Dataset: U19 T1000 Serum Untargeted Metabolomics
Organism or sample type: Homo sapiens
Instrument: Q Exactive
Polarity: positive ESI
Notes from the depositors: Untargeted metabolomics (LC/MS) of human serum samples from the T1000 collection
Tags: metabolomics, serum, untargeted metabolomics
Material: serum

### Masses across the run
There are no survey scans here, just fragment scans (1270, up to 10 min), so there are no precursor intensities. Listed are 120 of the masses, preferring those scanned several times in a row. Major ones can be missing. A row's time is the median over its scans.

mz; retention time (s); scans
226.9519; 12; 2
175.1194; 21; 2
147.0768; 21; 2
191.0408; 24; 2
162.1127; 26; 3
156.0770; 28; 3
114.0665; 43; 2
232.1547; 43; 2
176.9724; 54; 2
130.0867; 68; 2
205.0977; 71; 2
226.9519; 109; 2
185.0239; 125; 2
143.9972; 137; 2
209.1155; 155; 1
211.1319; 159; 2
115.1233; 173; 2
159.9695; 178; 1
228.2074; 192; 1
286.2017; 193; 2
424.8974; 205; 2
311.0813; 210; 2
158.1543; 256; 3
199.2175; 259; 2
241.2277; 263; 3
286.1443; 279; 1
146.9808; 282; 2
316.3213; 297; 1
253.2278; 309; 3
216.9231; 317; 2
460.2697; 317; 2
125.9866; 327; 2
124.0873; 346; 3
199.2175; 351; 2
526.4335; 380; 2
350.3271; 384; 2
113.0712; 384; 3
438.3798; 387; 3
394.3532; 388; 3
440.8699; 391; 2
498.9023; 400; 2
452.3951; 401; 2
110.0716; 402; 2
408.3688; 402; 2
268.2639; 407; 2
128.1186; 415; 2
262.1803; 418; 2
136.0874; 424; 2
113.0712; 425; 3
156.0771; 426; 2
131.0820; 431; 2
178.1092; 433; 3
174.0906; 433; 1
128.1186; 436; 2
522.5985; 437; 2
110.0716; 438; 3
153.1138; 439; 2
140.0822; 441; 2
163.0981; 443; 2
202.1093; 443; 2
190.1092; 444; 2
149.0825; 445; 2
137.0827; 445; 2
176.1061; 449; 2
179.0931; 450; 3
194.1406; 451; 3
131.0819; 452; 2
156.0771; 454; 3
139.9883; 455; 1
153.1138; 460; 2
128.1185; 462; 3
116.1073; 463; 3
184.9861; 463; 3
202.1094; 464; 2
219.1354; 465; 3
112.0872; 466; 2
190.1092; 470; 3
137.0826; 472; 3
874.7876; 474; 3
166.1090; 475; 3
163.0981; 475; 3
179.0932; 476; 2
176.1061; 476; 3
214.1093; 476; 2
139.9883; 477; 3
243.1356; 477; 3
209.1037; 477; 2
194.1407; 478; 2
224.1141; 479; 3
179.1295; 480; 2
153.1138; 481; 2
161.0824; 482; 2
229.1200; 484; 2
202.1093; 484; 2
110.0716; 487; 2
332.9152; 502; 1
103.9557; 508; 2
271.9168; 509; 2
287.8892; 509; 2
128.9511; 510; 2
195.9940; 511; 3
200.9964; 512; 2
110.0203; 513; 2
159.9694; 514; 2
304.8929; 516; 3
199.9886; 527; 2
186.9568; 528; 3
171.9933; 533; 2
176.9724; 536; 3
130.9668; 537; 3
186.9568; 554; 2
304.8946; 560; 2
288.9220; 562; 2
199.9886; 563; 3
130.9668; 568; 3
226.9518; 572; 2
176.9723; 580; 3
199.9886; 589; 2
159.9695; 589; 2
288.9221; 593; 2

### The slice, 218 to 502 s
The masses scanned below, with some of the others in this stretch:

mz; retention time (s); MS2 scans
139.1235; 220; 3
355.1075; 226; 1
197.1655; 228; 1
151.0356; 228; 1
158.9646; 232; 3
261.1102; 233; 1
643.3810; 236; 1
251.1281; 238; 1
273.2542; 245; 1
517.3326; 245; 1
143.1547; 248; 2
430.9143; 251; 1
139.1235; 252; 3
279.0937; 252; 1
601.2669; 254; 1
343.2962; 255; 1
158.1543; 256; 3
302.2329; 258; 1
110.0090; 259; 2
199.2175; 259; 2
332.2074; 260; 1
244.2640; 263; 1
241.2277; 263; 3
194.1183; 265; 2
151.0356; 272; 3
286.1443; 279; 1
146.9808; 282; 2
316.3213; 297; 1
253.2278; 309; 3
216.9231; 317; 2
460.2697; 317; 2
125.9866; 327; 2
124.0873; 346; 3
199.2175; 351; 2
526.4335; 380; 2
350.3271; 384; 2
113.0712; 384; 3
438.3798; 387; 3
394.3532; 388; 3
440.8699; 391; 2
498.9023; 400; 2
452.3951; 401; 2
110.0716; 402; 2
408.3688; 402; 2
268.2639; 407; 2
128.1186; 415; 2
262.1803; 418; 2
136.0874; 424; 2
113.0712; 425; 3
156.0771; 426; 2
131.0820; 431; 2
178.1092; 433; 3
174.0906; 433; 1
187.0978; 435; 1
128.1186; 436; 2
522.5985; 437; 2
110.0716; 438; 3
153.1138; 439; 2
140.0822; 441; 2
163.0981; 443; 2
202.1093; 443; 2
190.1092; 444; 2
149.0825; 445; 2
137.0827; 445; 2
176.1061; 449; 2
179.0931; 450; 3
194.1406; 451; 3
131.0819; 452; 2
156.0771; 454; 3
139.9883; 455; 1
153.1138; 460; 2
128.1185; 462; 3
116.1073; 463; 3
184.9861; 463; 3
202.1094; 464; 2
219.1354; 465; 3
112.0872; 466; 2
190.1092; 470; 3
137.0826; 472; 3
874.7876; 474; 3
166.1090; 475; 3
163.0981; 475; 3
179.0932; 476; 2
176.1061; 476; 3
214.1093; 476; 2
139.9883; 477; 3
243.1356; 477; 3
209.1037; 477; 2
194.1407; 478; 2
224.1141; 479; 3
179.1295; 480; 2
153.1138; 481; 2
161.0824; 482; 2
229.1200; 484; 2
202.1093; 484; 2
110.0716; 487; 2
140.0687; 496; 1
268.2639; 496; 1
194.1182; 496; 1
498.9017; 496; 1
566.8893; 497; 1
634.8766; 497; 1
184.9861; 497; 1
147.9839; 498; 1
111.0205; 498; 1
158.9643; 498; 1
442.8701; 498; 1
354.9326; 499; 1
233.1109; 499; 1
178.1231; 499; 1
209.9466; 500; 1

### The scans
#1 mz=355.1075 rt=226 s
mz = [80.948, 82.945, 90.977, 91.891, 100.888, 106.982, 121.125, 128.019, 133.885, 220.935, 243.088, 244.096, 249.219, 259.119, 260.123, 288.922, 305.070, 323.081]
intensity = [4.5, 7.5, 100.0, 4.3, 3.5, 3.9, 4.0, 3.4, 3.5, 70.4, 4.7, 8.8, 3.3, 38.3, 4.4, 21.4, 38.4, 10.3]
Ion formula C14H19N4O5S+; adduct and structure open. This scan alone may not settle the call. Some main peaks are unassigned, so the spectrum may be mixed.

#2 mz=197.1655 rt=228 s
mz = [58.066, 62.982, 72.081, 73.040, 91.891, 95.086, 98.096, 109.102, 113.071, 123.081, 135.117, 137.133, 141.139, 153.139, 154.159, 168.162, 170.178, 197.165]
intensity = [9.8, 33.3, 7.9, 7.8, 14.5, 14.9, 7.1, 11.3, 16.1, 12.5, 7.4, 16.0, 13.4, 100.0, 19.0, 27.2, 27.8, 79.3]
Tentative composition C11H21N2O+. Confidence 0.66.
Possible structures for C11H20N2O [M+H]+ (probability): 10% CC(C)=CCCC(C)=CCNC(N)=O (in silico); 90% not listed
Peak assignments: 58.066 C3H8N+; 72.081 C4H10N+; 73.040 C2H5N2O+; 95.086 C7H11+; 98.096 C6H12N+ loss of C5H9NO; 109.102 C8H13+ loss of C3H8N2O; 113.071 C5H9N2O+ loss of C6H12; 123.081 C8H11O+ loss of C3H10N2; 135.117 C10H15+ loss of CH6N2O; 137.133 C10H17+ loss of CH4N2O; 141.139 C8H17N2+ loss of C3H4O; 153.139 C9H17N2+ loss of C2H4O; 154.159 C10H20N+ loss of HNCO; 197.165 precursor

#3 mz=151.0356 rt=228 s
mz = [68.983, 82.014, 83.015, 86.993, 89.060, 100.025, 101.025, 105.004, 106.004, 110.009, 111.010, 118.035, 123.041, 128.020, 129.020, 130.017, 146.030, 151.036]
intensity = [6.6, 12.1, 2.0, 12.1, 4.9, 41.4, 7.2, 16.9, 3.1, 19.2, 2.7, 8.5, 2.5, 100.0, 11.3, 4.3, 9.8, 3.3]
Probably not a sample metabolite as such: magnesium adduct ion, MgC5H7N2O2+. Confidence 0.79.

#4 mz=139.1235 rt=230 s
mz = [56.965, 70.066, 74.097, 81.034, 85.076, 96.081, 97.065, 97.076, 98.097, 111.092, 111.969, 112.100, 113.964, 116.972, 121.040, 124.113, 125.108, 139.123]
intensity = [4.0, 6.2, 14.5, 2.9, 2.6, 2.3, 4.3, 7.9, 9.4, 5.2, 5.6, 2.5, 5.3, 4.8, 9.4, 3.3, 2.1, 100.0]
Tentative composition C8H15N2+. This spectrum alone may not be enough to confirm it. Confidence 0.73.
Peak assignments: 70.066 C4H8N+ loss of C4H7N; 74.097 C4H12N+ loss of C4H3N; 85.076 C4H9N2+ loss of C4H6; 96.081 C6H10N+ loss of C2H5N; 97.076 C5H9N2+ loss of C3H6; 98.097 C6H12N+ loss of C2H3N; 111.092 C6H11N2+ loss of C2H4; 125.108 C7H13N2+ loss of CH2; 139.123 precursor

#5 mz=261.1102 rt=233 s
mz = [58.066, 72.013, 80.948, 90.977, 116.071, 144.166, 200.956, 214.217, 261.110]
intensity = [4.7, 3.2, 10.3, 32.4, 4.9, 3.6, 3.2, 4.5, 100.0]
Ion formula C13H18NaO4+; adduct and structure open. Another ion of the same compound would help confirm this.

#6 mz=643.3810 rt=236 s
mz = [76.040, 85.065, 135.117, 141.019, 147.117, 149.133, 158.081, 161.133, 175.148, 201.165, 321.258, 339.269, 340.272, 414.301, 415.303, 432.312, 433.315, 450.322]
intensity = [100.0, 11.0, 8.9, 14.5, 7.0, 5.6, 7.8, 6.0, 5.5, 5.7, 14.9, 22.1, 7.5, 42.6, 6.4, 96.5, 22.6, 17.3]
[M+NH4]+ of C32H51NO11; a weak lead is Glycochenodeoxycholic acid 3-glucuronide, CC(CCC(=O)NCC(=O)O)C1CCC2C3C(O)CC4CC(OC5OC(C(=O)O)C(O)C(O)C5O)CCC4(C)C3CCC12C or something close to it. Confidence 0.53. Class: Steroids and steroid derivatives.
Possible structures for C32H51NO11 [M+NH4]+ (probability): 33% Glycochenodeoxycholic acid 3-glucuronide, CC(CCC(=O)NCC(=O)O)C1CCC2C3C(O)CC4CC(OC5OC(C(=O)O)C(O)C(O)C5O)CCC4(C)C3CCC12C; 67% not listed
Peak assignments: 76.040 C2H6NO2+; 85.065 C5H9O+; 135.117 C10H15+; 141.019 C6H5O4+; 147.117 C11H15+; 149.133 C11H17+; 158.081 C7H12NO3+; 161.133 C12H17+; 175.148 C13H19+; 201.165 C15H21+; 321.258 C24H33+; 339.269 C24H35O+; 414.301 C26H40NO3+; 432.312 C26H42NO4+; 450.322 C26H44NO5+

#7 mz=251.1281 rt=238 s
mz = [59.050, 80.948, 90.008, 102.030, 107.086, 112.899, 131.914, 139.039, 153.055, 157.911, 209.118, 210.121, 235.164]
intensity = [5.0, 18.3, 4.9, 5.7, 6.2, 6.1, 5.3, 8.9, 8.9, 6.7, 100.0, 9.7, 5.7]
Ion formula C14H19O4+; adduct and structure open. This scan alone may not settle the call. Confidence 0.91.
Peak assignments: 59.050 C3H7O+; 107.086 C8H11+; 139.039 C7H7O3+; 153.055 C8H9O3+ loss of C6H10O; 209.118 C12H17O3+ loss of C2H2O

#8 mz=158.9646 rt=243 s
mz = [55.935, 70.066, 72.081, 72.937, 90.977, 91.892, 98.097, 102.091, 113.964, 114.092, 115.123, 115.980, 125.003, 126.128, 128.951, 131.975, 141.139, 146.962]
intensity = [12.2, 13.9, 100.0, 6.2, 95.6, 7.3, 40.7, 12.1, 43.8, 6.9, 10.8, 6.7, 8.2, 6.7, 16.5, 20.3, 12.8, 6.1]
Likely salt cluster ion. This scan alone may not settle the call. Confidence 0.78.

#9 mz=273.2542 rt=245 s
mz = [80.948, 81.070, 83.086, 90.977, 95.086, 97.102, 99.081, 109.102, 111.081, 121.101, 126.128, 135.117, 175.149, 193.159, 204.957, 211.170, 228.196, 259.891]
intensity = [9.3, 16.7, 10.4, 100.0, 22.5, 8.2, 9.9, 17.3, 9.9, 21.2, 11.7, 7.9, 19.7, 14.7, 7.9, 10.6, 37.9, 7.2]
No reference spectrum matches. No confident formula. Neutral losses: C2H7N to 228.196. By mass alone: 126.128 C8H16N+, 109.102 C8H13+, 99.081 C6H11O+, 97.102 C7H13+, 95.086 C7H11+, 83.086 C6H11+, 81.070 C6H9+.

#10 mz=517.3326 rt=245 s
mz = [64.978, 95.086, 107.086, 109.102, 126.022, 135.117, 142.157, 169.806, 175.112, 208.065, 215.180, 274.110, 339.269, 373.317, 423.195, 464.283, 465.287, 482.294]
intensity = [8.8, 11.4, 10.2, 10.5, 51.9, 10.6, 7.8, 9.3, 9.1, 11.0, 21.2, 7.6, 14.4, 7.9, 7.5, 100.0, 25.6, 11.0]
[M+NH4]+ of C26H45NO6S; a weak lead is Taurochenodeoxycholic acid, CC(CCC(=O)NCCS(=O)(=O)O)C1CCC2C3C(O)CC4CC(O)CCC4(C)C3CCC12C or something close to it. Confidence 0.56.
Possible structures for C26H45NO6S [M+NH4]+ (probability): 10% Taurochenodeoxycholic acid, CC(CCC(=O)NCCS(=O)(=O)O)C1CCC2C3C(O)CC4CC(O)CCC4(C)C3CCC12C; 8% Taurodeoxycholic acid, CC(CCC(=O)NCCS(=O)(=O)O)C1CCC2C3CCC4CC(O)CCC4(C)C3CC(O)C12C; 5% CC(CCC(=O)NCCS(=O)(=O)O)C1CCC2C3C(O)CC4C(O)CCCC4(C)C3CCC12C; 77% not listed
Peak assignments: 95.086 C7H11+; 107.086 C8H11+; 109.102 C8H13+; 126.022 C2H8NO3S+; 135.117 C10H15+; 175.112 C12H15O+; 208.065 C7H14NO4S+; 215.180 C16H23+; 339.269 C24H35O+; 464.283 C26H42NO4S+ loss of 2 H2O + NH3; 482.294 C26H44NO5S+ loss of H2O + NH3

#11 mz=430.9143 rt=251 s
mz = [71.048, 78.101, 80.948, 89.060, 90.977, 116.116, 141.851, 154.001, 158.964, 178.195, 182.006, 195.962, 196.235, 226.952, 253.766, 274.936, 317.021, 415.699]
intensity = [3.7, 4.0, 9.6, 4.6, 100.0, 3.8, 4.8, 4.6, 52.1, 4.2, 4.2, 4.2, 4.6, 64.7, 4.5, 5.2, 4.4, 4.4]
Likely salt cluster ion. Confidence 0.84.

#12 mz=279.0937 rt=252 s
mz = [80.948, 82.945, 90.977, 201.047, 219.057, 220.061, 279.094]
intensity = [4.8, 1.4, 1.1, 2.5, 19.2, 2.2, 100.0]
Tentative composition C18H16OP+.

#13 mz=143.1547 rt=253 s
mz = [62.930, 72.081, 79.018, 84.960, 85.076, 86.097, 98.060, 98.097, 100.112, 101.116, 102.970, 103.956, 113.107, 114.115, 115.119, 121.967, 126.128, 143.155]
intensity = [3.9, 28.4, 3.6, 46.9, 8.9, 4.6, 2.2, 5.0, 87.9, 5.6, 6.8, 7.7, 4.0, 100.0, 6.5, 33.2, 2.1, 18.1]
Ion C8H19N2+, likely [M+H]+ of C8H18N2; structure open. Confidence 0.75.
Peak assignments: 72.081 C4H10N+ loss of C4H9N; 85.076 C4H9N2+ loss of C4H10; 86.097 C5H12N+ loss of C3H7N; 98.097 C6H12N+ loss of C2H7N; 100.112 C6H14N+ loss of C2H5N; 143.155 precursor

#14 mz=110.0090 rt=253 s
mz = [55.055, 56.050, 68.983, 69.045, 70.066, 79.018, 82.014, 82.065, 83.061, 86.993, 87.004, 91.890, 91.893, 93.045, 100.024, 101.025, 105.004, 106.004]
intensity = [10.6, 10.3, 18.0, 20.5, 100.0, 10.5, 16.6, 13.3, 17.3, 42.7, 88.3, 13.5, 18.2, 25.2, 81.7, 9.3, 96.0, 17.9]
Probably not a sample metabolite as such: magnesium adduct ion, MgC3H4NO2+. Confidence 0.78.

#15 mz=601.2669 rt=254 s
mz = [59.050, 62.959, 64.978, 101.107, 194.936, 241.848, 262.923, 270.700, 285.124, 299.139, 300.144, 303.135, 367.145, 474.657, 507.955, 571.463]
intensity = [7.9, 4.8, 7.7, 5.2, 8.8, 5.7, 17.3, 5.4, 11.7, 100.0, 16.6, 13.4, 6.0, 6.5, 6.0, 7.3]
Ion C33H37N4O7+, likely [M+H]+ of C33H36N4O7; structure open. Confidence 0.88. Class: Tetrapyrroles and derivatives.
Peak assignments: 59.050 C3H7O+; 101.107 C5H13N2+; 285.124 C16H17N2O3+; 299.139 C17H19N2O3+; 303.135 C16H19N2O4+; 367.145 C24H19N2O2+

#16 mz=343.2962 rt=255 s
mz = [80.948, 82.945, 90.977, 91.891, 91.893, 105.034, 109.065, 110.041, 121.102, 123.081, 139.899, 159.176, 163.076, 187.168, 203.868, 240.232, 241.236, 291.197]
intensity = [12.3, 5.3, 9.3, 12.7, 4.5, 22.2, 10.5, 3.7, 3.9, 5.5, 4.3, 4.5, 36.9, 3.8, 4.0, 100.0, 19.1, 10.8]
Ion formula C19H39N2O3+; adduct and structure open. This scan alone may not settle the call. Confidence 0.97.
Peak assignments: 105.034 C7H5O+; 109.065 C7H9O+; 123.081 C8H11O+; 163.076 C10H11O2+; 240.232 C15H30NO+

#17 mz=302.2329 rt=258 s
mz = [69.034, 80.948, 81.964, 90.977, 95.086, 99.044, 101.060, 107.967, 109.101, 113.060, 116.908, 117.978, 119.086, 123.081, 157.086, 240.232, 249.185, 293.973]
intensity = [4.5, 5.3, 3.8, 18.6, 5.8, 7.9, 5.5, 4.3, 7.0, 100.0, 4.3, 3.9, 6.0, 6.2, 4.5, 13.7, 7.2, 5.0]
Ion C16H32NO4+, likely [M+NH4]+ of C16H28O4; structure open. Confidence 0.89.
Peak assignments: 69.034 C4H5O+; 95.086 C7H11+; 99.044 C5H7O2+; 101.060 C5H9O2+; 109.101 C8H13+; 113.060 C6H9O2+; 119.086 C9H11+; 123.081 C8H11O+; 157.086 C8H13O3+; 240.232 C15H30NO+ loss of CH2O3; 249.185 C16H25O2+ loss of 2 H2O + NH3

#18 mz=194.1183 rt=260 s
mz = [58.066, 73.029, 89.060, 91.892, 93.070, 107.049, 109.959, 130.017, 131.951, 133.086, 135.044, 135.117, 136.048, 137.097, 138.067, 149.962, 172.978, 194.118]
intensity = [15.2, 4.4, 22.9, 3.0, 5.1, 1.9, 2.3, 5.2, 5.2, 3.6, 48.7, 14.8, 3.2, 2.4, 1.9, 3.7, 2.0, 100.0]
Tentative composition C11H16NO2+. Confidence 0.80.
Peak assignments: 58.066 C3H8N+; 73.029 C3H5O2+; 93.070 C7H9+; 135.044 C8H7O2+ loss of C3H9N; 135.117 C10H15+ loss of CHNO2; 137.097 C9H13O+ loss of C2H3NO; 194.118 precursor

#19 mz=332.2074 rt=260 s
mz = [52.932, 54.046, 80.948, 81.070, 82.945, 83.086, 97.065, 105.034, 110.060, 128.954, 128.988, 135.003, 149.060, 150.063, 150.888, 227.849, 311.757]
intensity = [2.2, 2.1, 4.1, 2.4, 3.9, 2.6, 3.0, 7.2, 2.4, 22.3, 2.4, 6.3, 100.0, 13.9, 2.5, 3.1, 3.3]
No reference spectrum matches. Ranked ion formulas (unconfirmed): C16H30NO6+, score 0.26.

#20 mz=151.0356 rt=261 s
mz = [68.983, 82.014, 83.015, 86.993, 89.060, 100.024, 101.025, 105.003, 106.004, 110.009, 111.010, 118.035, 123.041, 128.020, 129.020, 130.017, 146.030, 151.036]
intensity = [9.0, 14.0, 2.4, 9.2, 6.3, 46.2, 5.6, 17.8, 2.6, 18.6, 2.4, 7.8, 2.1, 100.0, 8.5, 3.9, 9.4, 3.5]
Probably not a sample metabolite as such: magnesium adduct ion, MgC5H7N2O2+. Confidence 0.79.

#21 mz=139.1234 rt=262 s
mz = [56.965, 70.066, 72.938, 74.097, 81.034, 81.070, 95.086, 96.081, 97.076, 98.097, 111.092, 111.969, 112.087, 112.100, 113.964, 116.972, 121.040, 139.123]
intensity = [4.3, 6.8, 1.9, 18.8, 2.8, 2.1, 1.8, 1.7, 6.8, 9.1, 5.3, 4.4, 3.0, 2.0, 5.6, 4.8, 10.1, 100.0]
Tentative composition C8H15N2+. This scan alone may not settle the call. Confidence 0.72.
Peak assignments: 70.066 C4H8N+ loss of C4H7N; 74.097 C4H12N+ loss of C4H3N; 81.070 C6H9+ loss of C2H6N2; 95.086 C7H11+ loss of CH4N2; 96.081 C6H10N+ loss of C2H5N; 97.076 C5H9N2+ loss of C3H6; 98.097 C6H12N+ loss of C2H3N; 111.092 C6H11N2+ loss of C2H4; 139.123 precursor

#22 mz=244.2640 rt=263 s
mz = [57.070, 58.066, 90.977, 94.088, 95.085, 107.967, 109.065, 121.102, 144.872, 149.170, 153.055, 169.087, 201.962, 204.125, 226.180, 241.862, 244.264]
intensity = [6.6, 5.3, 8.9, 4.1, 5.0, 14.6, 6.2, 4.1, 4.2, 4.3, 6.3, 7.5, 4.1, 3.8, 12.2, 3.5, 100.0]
Ion formula C15H34NO+; adduct and structure open. This scan alone may not settle the call.

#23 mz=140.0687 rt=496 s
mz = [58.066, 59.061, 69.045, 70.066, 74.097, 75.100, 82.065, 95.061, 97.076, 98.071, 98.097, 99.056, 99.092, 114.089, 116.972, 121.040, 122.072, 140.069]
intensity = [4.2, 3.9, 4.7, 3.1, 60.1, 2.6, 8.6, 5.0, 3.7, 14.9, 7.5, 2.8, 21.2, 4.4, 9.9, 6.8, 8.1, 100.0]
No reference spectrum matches. No confident formula. By mass alone: 98.071 C4H8N3+, 95.061 C5H7N2+, 70.066 C4H8N+, 69.045 C3H5N2+, 59.061 C2H7N2+, 58.066 C3H8N+.

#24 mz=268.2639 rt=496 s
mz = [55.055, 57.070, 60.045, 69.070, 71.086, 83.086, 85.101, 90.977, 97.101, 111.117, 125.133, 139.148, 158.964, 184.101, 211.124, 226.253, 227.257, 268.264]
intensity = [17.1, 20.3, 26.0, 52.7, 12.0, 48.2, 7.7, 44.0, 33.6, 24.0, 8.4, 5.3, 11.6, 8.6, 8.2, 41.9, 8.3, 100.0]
Tentative composition C17H34NO+. Confidence 0.88.
Peak assignments: 55.055 C4H7+; 57.070 C4H9+; 60.045 C2H6NO+; 69.070 C5H9+; 71.086 C5H11+; 83.086 C6H11+; 85.101 C6H13+; 97.101 C7H13+; 111.117 C8H15+; 125.133 C9H17+; 139.148 C10H19+; 226.253 C15H32N+ loss of C2H2O; 268.264 precursor

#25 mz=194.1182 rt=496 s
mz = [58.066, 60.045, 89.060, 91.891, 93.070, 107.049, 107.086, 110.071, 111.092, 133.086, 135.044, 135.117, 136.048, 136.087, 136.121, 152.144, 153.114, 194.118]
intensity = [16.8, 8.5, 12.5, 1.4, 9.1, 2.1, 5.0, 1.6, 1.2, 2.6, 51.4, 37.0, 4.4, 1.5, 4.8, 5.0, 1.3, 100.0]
Tentative composition C11H16NO2+. Confidence 0.80.
Peak assignments: 58.066 C3H8N+; 60.045 C2H6NO+; 93.070 C7H9+; 107.049 C7H7O+ loss of C4H9NO; 107.086 C8H11+ loss of C3H5NO2; 135.044 C8H7O2+ loss of C3H9N; 135.117 C10H15+ loss of CHNO2; 194.118 precursor

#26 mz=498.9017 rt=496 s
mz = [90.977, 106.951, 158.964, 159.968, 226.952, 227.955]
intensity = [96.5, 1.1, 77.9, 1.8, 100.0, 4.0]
Likely salt cluster ion. Confidence 0.96.

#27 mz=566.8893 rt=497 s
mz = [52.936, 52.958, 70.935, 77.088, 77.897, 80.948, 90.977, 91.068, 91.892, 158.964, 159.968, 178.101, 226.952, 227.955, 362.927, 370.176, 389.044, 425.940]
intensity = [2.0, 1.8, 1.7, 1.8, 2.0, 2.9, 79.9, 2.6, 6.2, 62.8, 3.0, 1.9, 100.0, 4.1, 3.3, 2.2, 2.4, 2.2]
Likely salt cluster ion. Confidence 0.80.

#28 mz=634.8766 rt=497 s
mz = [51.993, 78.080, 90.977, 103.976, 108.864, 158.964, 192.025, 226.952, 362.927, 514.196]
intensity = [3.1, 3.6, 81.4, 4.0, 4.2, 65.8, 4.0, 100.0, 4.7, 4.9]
Likely salt cluster ion. Confidence 0.80.

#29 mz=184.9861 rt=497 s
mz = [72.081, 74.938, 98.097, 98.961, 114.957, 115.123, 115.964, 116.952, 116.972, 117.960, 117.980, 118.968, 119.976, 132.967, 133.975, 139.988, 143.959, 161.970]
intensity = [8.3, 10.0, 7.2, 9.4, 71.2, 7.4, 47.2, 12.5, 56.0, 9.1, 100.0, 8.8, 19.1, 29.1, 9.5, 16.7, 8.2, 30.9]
Likely inorganic or metal-containing ion. This scan alone may not settle the call. Confidence 0.78.

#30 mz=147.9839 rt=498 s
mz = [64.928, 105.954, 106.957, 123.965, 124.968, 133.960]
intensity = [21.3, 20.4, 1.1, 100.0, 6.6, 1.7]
Likely inorganic or metal-containing ion. Confidence 0.80.

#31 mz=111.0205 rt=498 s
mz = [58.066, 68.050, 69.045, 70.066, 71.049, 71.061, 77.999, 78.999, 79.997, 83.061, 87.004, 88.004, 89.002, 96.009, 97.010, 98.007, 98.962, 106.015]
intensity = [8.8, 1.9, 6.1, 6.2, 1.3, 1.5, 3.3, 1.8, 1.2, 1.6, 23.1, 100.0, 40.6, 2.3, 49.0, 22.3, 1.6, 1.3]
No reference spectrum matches. No confident formula.

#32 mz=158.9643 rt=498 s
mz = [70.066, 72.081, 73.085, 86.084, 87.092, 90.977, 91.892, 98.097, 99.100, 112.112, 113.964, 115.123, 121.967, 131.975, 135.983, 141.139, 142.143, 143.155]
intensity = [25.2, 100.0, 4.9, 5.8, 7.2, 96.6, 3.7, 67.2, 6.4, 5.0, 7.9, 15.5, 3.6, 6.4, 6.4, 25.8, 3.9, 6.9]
Likely salt cluster ion. This scan alone may not settle the call. Confidence 0.78.

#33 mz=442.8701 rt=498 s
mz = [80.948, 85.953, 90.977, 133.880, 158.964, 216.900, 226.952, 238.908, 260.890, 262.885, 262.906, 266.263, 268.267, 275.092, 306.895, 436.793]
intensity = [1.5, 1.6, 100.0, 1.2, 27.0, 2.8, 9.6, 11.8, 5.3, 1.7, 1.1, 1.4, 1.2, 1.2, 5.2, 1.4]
Likely inorganic or metal-containing ion. Confidence 0.80.

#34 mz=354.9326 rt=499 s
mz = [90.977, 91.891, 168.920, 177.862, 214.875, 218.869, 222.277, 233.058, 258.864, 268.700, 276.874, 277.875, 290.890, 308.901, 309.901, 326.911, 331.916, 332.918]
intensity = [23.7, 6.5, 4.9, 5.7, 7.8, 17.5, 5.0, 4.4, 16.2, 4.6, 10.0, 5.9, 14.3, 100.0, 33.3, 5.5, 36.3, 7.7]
Likely inorganic or metal-containing ion. Confidence 0.80.

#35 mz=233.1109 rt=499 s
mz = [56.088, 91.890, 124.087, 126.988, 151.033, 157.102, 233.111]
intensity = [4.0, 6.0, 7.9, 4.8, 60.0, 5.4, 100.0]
Ion C13H17N2S+, likely [M+H]+ of C13H16N2S; structure open. Confidence 0.74.
Peak assignments: 151.033 C7H7N2S+ loss of C6H10; 157.102 C12H13+ loss of CH4N2S; 233.111 precursor

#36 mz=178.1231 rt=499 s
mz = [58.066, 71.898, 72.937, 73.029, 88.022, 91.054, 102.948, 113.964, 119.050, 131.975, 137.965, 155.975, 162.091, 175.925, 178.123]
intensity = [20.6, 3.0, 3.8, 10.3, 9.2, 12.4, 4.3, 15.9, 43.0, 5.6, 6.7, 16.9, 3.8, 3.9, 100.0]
Tentative composition C11H16NO+. Confidence 0.70.
Possible structures for C11H16NO [M]+ (probability): 25% (2-formylphenyl)methyl-trimethylazanium, C[N+](C)(C)Cc1ccccc1C=O; 11% trimethyl(phenacyl)azanium, C[N+](C)(C)CC(=O)c1ccccc1; 3% (3-formylphenyl)methyl-trimethylazanium, C[N+](C)(C)Cc1cccc(C=O)c1; 3% [(E)-2-(4-hydroxyphenyl)ethenyl]-trimethylazanium, C[N+](C)(C)C=Cc1ccc(O)cc1; 58% not listed
Peak assignments: 58.066 C3H8N+; 91.054 C7H7+ loss of C4H9NO; 119.050 C8H7O+ loss of C3H9N; 162.091 C10H12NO+ loss of CH4; 178.123 precursor

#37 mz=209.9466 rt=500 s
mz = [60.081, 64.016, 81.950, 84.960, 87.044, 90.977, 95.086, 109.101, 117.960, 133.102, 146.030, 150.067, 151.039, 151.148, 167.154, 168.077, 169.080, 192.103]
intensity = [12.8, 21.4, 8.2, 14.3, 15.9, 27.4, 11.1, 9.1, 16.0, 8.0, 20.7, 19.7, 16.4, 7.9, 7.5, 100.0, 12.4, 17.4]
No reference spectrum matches. No confident formula.

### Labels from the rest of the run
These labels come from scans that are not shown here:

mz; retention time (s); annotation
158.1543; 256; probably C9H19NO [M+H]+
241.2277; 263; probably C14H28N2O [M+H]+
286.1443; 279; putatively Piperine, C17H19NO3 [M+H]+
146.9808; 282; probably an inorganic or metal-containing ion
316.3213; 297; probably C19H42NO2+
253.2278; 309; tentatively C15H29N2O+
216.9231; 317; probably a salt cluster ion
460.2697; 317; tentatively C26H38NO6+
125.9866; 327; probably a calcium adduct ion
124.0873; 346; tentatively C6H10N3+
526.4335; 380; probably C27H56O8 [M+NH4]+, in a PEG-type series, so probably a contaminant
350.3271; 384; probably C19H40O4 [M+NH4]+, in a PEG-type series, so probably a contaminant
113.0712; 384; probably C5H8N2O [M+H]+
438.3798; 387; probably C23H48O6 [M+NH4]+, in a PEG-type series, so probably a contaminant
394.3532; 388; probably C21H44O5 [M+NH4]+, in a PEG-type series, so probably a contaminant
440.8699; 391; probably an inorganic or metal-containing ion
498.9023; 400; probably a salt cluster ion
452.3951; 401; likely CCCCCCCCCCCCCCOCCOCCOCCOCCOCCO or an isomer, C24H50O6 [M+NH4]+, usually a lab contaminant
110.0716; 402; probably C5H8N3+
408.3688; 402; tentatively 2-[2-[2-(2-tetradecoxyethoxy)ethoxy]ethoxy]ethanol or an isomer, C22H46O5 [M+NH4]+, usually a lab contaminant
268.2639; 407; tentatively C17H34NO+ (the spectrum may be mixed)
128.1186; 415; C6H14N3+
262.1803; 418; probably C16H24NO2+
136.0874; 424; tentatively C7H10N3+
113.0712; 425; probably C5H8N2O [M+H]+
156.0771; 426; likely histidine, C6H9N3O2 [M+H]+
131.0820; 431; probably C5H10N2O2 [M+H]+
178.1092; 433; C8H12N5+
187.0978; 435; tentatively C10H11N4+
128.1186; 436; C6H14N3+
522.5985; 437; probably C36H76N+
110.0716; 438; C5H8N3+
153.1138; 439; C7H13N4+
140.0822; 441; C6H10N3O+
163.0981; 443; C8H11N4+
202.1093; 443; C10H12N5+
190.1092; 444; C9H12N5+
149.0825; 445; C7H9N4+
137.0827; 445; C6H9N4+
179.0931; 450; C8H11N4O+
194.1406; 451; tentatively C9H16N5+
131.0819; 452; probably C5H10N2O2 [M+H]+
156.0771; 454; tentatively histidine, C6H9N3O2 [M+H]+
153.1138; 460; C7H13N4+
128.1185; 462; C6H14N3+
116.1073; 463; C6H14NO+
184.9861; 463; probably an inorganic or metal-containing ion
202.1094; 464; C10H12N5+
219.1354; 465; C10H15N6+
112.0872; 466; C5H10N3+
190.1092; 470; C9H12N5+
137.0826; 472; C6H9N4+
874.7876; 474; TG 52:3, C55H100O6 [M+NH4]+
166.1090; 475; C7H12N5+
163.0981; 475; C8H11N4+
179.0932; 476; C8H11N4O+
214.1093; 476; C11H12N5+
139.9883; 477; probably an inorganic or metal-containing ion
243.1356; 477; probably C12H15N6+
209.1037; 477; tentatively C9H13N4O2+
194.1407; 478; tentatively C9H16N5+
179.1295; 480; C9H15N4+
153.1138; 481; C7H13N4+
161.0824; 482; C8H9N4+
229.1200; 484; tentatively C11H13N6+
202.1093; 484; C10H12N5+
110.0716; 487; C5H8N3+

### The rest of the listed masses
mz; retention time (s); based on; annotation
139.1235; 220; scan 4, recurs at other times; tentatively C8H15N2+ (perhaps background, or a peak's tail)
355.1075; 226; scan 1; probably C14H19N4O5S+ (the spectrum may be mixed)
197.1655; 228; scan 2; tentatively C11H21N2O+
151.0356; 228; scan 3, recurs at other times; probably a magnesium adduct ion (perhaps background, or a peak's tail)
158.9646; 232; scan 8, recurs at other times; probably a salt cluster ion (perhaps background, or a peak's tail)
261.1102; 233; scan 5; probably C13H18NaO4+
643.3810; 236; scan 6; tentatively Glycochenodeoxycholic acid 3-glucuronide or an isomer, C32H51NO11 [M+NH4]+
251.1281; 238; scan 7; probably C14H19O4+
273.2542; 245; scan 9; unknown
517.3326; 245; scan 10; tentatively Taurochenodeoxycholic acid or an isomer, C26H45NO6S [M+NH4]+
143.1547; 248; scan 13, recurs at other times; probably C8H18N2 [M+H]+ (perhaps background, or a peak's tail)
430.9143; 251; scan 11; probably a salt cluster ion
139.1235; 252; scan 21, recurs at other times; tentatively C8H15N2+ (perhaps background, or a peak's tail)
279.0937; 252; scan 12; tentatively C18H16OP+
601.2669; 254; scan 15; probably C33H36N4O7 [M+H]+
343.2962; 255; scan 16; probably C19H39N2O3+
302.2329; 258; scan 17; probably C16H28O4 [M+NH4]+
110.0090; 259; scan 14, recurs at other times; probably a magnesium adduct ion (perhaps background, or a peak's tail)
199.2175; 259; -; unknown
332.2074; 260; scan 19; unknown
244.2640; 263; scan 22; probably C15H34NO+
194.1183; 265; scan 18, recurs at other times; tentatively C11H16NO2+ (perhaps background, or a peak's tail)
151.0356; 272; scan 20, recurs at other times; probably a magnesium adduct ion (perhaps background, or a peak's tail)
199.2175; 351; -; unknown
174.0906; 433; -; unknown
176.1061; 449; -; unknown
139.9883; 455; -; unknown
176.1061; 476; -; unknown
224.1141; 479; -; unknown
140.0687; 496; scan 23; unknown
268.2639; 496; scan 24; tentatively C17H34NO+
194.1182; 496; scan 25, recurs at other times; tentatively C11H16NO2+ (perhaps background, or a peak's tail)
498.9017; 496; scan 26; probably a salt cluster ion
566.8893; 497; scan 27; probably a salt cluster ion
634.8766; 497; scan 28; probably a salt cluster ion
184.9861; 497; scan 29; probably an inorganic or metal-containing ion
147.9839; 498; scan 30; probably an inorganic or metal-containing ion
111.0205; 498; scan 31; unknown
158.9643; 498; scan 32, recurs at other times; probably a salt cluster ion (perhaps background, or a peak's tail)
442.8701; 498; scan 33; probably an inorganic or metal-containing ion
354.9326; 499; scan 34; probably an inorganic or metal-containing ion
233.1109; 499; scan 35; probably C13H16N2S [M+H]+
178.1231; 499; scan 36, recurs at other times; tentatively C11H16NO+ (perhaps background, or a peak's tail)
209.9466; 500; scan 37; unknown